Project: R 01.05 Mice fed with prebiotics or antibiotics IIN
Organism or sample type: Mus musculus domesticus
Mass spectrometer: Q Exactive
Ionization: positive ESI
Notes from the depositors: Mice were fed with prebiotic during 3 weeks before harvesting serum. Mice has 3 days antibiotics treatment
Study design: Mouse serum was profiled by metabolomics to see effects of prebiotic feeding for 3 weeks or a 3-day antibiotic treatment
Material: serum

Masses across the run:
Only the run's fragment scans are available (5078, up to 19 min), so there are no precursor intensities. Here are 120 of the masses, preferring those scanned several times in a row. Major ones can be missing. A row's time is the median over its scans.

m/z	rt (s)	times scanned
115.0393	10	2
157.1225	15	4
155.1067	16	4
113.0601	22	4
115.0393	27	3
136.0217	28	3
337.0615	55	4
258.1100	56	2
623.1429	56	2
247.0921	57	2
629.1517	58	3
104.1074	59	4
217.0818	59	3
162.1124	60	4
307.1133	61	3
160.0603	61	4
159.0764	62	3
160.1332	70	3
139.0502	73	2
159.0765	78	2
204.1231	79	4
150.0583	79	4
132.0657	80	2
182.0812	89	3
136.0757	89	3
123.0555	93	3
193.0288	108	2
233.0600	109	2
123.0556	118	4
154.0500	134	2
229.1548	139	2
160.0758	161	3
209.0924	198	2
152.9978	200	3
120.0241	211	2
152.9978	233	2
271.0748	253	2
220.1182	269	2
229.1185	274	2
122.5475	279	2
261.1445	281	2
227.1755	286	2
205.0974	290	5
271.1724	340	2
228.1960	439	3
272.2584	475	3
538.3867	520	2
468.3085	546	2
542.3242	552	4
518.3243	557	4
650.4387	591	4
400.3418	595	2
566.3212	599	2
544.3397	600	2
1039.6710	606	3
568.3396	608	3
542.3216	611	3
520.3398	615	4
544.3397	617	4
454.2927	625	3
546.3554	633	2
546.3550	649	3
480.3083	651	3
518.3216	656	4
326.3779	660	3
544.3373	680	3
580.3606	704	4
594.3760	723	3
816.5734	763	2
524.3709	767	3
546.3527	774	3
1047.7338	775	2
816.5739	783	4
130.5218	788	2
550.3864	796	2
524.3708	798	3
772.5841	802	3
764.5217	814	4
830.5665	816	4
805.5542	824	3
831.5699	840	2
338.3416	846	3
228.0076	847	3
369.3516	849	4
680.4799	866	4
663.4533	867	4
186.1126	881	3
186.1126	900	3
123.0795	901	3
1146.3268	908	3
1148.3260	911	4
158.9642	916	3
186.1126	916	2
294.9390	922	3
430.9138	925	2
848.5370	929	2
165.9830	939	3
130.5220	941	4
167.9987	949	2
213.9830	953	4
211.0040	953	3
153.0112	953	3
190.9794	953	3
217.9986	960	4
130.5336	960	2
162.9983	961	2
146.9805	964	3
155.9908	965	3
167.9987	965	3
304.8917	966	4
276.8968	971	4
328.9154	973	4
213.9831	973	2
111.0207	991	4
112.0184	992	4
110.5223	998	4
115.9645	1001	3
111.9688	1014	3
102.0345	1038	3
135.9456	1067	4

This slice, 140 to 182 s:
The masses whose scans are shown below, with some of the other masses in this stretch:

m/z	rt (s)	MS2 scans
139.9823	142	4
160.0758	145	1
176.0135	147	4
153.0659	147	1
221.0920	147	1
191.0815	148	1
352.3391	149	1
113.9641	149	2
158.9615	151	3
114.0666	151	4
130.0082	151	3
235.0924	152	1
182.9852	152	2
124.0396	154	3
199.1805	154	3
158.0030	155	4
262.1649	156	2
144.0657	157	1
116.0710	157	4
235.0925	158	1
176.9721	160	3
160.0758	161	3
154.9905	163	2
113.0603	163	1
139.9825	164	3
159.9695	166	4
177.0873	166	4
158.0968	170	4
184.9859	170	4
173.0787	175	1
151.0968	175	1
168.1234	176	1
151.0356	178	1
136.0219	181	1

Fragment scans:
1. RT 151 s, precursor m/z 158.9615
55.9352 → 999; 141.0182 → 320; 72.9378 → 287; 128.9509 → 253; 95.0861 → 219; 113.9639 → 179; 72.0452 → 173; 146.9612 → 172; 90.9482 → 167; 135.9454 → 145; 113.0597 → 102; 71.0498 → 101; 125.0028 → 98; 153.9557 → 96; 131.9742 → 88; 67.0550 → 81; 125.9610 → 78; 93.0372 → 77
Likely salt cluster ion. Estimated probability 0.97.

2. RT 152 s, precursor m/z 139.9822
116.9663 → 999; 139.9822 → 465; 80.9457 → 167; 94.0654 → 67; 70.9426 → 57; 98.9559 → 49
Likely inorganic or metal-containing ion. Estimated probability 0.65.

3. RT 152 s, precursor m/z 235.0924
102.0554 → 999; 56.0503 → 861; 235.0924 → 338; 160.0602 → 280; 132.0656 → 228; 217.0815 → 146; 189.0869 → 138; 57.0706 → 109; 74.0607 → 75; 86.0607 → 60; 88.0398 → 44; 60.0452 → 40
[M+H]+ of C8H14N2O6, probably Ethylenediaminetriacetic acid, O=C(O)CNCCN(CC(=O)O)CC(=O)O. Estimated probability 0.70. Likely class: Carboxylic acids and derivatives.
Assigned peaks: 56.0503: C3H6N+ (loss of C5H9NO6); 57.0706: C4H9+ (loss of C4H6N2O6); 74.0607: C3H8NO+ (loss of C5H7NO5); 86.0607: C4H8NO+ (loss of C4H7NO5); 88.0398: C3H6NO2+ (loss of C5H9NO4); 102.0554: C4H8NO2+ from *CCNCC(=O)O; 132.0656: C5H10NO3+ (loss of C3H5NO3); 160.0602: C6H10NO4+ from *CCN(CC(=O)O)CC(=O)O; 189.0869: C7H13N2O4+ (loss of CH2O2); 235.0924: precursor
Ranked candidates for C8H14N2O6 [M+H]+: Ethylenediaminetriacetic acid, O=C(O)CNCCN(CC(=O)O)CC(=O)O, p=0.70; something else, p=0.30

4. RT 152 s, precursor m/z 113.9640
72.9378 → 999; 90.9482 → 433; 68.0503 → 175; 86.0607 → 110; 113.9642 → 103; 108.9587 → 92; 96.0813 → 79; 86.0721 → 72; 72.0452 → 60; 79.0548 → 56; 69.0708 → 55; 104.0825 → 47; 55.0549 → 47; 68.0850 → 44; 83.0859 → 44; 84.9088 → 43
Likely iron adduct ion: FeC2H4NO+. Estimated probability 0.97.

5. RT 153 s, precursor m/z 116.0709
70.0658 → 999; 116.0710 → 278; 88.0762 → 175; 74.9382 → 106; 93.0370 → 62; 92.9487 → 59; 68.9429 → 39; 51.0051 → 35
[M+H]+ of C5H9NO2, probably Proline, O=C(O)C1CCCN1. Estimated probability 0.72.
Assigned peaks: 70.0658: C4H8N+ pyrrolinium (proline/pyrrolidine immonium); 88.0762: C4H10NO+ (loss of CO); 116.0710: precursor
Ranked candidates for C5H9NO2 [M+H]+: Proline, O=C(O)C1CCCN1, p=0.72; something else, p=0.28

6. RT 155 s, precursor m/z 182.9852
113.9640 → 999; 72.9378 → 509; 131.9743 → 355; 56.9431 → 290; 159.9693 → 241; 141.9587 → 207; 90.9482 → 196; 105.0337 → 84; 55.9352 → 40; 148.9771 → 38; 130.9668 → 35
Likely inorganic or metal-containing ion. Estimated probability 0.80.

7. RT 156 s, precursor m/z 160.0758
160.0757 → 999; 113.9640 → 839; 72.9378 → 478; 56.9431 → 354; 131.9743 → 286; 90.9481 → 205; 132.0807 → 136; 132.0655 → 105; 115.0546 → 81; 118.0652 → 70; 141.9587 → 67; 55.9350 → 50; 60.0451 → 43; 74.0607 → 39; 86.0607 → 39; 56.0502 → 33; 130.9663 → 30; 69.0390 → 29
The ion is C10H10NO+. This scan alone may not settle the call. Some main peaks are unassigned, so the spectrum may be mixed.

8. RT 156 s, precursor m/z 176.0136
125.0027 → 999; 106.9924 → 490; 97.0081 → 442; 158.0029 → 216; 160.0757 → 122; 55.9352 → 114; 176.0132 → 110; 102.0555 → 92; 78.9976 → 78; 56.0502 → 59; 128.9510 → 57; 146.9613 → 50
Neutral losses: H2O to 158.0029. Fragments with one fitting formula: 56.0502 C3H6N+.

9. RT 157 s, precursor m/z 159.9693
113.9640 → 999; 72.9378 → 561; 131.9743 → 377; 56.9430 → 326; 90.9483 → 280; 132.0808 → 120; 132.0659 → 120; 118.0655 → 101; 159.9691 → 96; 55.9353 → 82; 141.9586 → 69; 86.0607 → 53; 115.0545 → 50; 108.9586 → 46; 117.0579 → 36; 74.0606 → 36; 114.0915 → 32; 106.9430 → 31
Likely inorganic or metal-containing ion. Estimated probability 0.80.

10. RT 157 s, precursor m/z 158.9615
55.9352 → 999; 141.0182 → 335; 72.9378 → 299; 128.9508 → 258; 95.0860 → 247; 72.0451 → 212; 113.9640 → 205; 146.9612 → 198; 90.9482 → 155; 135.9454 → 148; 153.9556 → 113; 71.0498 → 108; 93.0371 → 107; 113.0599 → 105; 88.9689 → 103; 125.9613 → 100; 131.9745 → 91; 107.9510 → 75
Likely salt cluster ion. Estimated probability 0.97.

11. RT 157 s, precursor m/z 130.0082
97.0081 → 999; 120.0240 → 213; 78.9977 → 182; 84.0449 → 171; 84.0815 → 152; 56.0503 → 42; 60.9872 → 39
Likely aluminium adduct ion: AlC3H5NO3+. Estimated probability 0.52.

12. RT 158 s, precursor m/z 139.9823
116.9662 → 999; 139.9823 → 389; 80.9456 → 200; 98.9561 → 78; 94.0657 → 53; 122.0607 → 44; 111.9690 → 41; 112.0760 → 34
Likely inorganic or metal-containing ion. Estimated probability 0.80.

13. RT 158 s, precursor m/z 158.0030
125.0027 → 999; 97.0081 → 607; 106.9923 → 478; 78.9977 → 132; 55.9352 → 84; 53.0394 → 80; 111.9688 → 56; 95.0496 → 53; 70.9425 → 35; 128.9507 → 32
Fragments with one fitting formula: 53.0394 C4H5+.

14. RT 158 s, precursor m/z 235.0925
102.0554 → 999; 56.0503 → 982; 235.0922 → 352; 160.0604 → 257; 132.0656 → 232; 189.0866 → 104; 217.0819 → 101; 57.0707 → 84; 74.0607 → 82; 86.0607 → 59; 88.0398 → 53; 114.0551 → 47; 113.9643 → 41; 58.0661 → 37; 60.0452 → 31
[M+H]+ of C8H14N2O6; best candidate, uncertain: Ethylenediaminetriacetic acid, O=C(O)CNCCN(CC(=O)O)CC(=O)O. Estimated probability 0.70. Likely class: Carboxylic acids and derivatives.
Assigned peaks: 56.0503: C3H6N+ (loss of C5H9NO6); 57.0707: C4H9+ (loss of C4H6N2O6); 74.0607: C3H8NO+ (loss of C5H7NO5); 86.0607: C4H8NO+ (loss of C4H7NO5); 88.0398: C3H6NO2+ (loss of C5H9NO4); 102.0554: C4H8NO2+ (loss of C4H7NO4); 114.0551: C5H8NO2+ (loss of C3H7NO4); 132.0656: C5H10NO3+ (loss of C3H5NO3); 160.0604: C6H10NO4+ (loss of C2H5NO2); 217.0819: C8H13N2O5+ (loss of H2O); 235.0922: precursor
Ranked candidates for C8H14N2O6 [M+H]+: Ethylenediaminetriacetic acid, O=C(O)CNCCN(CC(=O)O)CC(=O)O, p=0.70; something else, p=0.30

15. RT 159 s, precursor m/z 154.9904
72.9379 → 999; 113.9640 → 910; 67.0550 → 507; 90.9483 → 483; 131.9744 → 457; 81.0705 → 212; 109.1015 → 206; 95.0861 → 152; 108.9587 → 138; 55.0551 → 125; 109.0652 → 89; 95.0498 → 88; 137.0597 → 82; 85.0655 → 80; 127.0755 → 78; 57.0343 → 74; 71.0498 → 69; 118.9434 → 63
Likely iron adduct ion: FeC4H7N2O+. Estimated probability 0.95.

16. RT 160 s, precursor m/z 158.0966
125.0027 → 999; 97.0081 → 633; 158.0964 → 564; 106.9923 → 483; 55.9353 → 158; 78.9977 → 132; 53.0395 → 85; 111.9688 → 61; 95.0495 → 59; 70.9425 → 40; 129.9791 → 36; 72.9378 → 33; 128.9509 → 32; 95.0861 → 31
Fragments with one fitting formula: 53.0395 C4H5+.

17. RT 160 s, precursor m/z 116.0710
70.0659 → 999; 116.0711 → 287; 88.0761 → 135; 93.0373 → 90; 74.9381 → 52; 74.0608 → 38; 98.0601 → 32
[M+H]+ of C5H9NO2, probably Proline, O=C(O)C1CCCN1. Estimated probability 0.72.
Assigned peaks: 70.0659: C4H8N+ pyrrolinium (proline/pyrrolidine immonium); 88.0761: C4H10NO+ (loss of CO); 116.0711: precursor
Ranked candidates for C5H9NO2 [M+H]+: Proline, O=C(O)C1CCCN1, p=0.72; something else, p=0.28

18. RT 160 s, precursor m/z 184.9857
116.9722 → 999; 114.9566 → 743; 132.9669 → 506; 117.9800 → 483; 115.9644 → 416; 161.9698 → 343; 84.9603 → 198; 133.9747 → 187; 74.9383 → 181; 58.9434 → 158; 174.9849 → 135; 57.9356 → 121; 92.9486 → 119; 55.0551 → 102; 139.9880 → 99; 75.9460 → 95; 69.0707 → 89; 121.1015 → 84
Likely inorganic or metal-containing ion. Estimated probability 0.80.

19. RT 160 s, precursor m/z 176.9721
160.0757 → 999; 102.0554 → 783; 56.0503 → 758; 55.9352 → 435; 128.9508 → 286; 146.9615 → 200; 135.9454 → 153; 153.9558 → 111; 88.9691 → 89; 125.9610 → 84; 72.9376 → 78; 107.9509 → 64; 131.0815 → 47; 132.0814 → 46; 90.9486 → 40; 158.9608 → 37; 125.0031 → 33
Likely iron adduct ion: FeC3H7NO4+. Estimated probability 0.94.

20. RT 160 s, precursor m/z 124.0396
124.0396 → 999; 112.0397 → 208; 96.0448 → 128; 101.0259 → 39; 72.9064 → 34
C6H6NO2+; most likely C6H5NO2 as [M+H]+. No structure assigned. Estimated probability 0.78. Likely class: Pyridines and derivatives. This scan alone may not settle the call.
Assigned peaks: 96.0448: C5H6NO+ (loss of CO); 124.0396: precursor

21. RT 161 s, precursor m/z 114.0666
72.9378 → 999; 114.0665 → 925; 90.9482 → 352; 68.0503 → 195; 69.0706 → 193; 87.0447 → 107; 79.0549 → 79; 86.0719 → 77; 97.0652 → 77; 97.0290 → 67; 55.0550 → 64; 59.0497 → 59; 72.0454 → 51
Best ion formula, uncertain: C4H8N3O+.

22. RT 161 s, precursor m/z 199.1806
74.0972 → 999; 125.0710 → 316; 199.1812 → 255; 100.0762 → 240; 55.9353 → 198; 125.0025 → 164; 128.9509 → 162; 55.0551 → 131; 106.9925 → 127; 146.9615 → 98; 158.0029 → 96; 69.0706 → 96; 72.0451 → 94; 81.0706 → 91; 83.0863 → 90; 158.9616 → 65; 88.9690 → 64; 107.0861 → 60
Best ion formula, uncertain: C11H23N2O+. Estimated probability 0.52.
Assigned peaks: 55.0551: C4H7+ (loss of C7H16N2O); 69.0706: C5H9+ (loss of C6H14N2O); 72.0451: C3H6NO+ (loss of C8H17N); 74.0972: C4H12N+ (loss of C7H11NO); 81.0706: C6H9+ (loss of C5H14N2O); 83.0863: C6H11+ (loss of C5H12N2O); 100.0762: C5H10NO+ (loss of C6H13N); 107.0861: C8H11+; 199.1812: precursor
Ranked candidates for C11H22N2O [M+H]+: 3-cyclohexyl-1,1-diethylurea, CCN(CC)C(=O)NC1CCCCC1, p=0.15; 1-butyl-3-cyclohexylurea, CCCCNC(=O)NC1CCCCC1, p=0.07; something else, p=0.78

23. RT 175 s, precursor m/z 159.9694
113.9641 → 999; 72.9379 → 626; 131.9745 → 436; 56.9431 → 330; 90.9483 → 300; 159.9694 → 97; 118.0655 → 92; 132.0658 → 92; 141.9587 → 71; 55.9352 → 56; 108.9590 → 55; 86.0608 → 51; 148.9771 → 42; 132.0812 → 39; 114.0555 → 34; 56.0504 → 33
Likely inorganic or metal-containing ion. Estimated probability 0.80.

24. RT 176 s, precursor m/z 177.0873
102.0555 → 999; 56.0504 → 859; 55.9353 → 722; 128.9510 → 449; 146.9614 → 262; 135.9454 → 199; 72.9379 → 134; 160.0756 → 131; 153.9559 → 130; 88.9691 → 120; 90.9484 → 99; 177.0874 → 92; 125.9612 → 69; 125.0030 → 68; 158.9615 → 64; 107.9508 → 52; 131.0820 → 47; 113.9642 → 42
[M+H]+ of C6H12N2O4, probably Ethylenediaminediacetic acid, O=C(O)CNCCNCC(=O)O. Some main peaks are unassigned, so the spectrum may be mixed.

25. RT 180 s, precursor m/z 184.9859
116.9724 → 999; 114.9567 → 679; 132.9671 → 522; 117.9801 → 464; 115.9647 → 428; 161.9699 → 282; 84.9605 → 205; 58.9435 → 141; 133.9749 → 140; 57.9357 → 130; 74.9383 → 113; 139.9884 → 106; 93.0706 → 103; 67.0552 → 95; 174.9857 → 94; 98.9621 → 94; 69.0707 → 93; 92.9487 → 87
Likely inorganic or metal-containing ion. Estimated probability 0.80.

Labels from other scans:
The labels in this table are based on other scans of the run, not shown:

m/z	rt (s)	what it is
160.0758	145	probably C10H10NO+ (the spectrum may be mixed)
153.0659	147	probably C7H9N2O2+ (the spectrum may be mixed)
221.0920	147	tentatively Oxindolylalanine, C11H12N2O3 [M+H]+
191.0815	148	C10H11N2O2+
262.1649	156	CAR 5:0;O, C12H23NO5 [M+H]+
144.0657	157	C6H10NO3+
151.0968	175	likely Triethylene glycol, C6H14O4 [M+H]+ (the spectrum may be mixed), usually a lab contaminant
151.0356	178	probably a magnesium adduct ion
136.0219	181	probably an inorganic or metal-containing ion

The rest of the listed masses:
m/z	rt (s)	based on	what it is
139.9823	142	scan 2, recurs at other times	probably an inorganic or metal-containing ion (perhaps background, or a peak's tail)
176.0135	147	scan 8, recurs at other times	unlabelled (perhaps background, or a peak's tail)
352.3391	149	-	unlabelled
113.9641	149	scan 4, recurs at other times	probably an iron adduct ion (perhaps background, or a peak's tail)
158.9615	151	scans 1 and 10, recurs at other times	probably a salt cluster ion (perhaps background, or a peak's tail)
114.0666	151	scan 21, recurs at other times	tentatively C4H8N3O+ (perhaps background, or a peak's tail)
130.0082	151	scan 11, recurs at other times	probably an aluminium adduct ion (perhaps background, or a peak's tail)
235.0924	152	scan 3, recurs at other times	likely Ethylenediaminetriacetic acid, C8H14N2O6 [M+H]+ (perhaps background, or a peak's tail)
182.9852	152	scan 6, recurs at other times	probably an inorganic or metal-containing ion (perhaps background, or a peak's tail)
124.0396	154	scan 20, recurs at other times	probably C6H5NO2 [M+H]+ (perhaps background, or a peak's tail)
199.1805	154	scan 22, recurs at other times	tentatively C11H23N2O+ (perhaps background, or a peak's tail)
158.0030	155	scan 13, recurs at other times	unlabelled (perhaps background, or a peak's tail)
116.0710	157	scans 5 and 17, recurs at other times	likely Proline, C5H9NO2 [M+H]+ (perhaps background, or a peak's tail)
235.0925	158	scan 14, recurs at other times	tentatively Ethylenediaminetriacetic acid, C8H14N2O6 [M+H]+ (perhaps background, or a peak's tail)
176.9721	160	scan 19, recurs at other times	probably an iron adduct ion (perhaps background, or a peak's tail)
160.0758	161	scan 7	probably C10H10NO+ (the spectrum may be mixed)
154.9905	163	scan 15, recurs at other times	probably an iron adduct ion (perhaps background, or a peak's tail)
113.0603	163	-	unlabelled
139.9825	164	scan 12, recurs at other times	probably an inorganic or metal-containing ion (perhaps background, or a peak's tail)
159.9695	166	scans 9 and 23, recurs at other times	probably an inorganic or metal-containing ion (perhaps background, or a peak's tail)
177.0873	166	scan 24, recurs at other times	likely Ethylenediaminediacetic acid, C6H12N2O4 [M+H]+ (the spectrum may be mixed) (perhaps background, or a peak's tail)
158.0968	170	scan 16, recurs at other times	unlabelled (perhaps background, or a peak's tail)
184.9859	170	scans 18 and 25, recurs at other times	probably an inorganic or metal-containing ion (perhaps background, or a peak's tail)
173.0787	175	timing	probably [M+Na]+ of the molecule that gives 151.0968 (likely Triethylene glycol), usually a lab contaminant
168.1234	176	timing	probably [M+NH4]+ of the molecule that gives 151.0968 (likely Triethylene glycol), usually a lab contaminant

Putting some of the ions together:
- At 175 s, 3 masses probably come from one molecule, likely Triethylene glycol (C6H14O4), usually a lab contaminant: 151.0968 [M+H]+, 173.0787 [M+Na]+ and 168.1234 [M+NH4]+.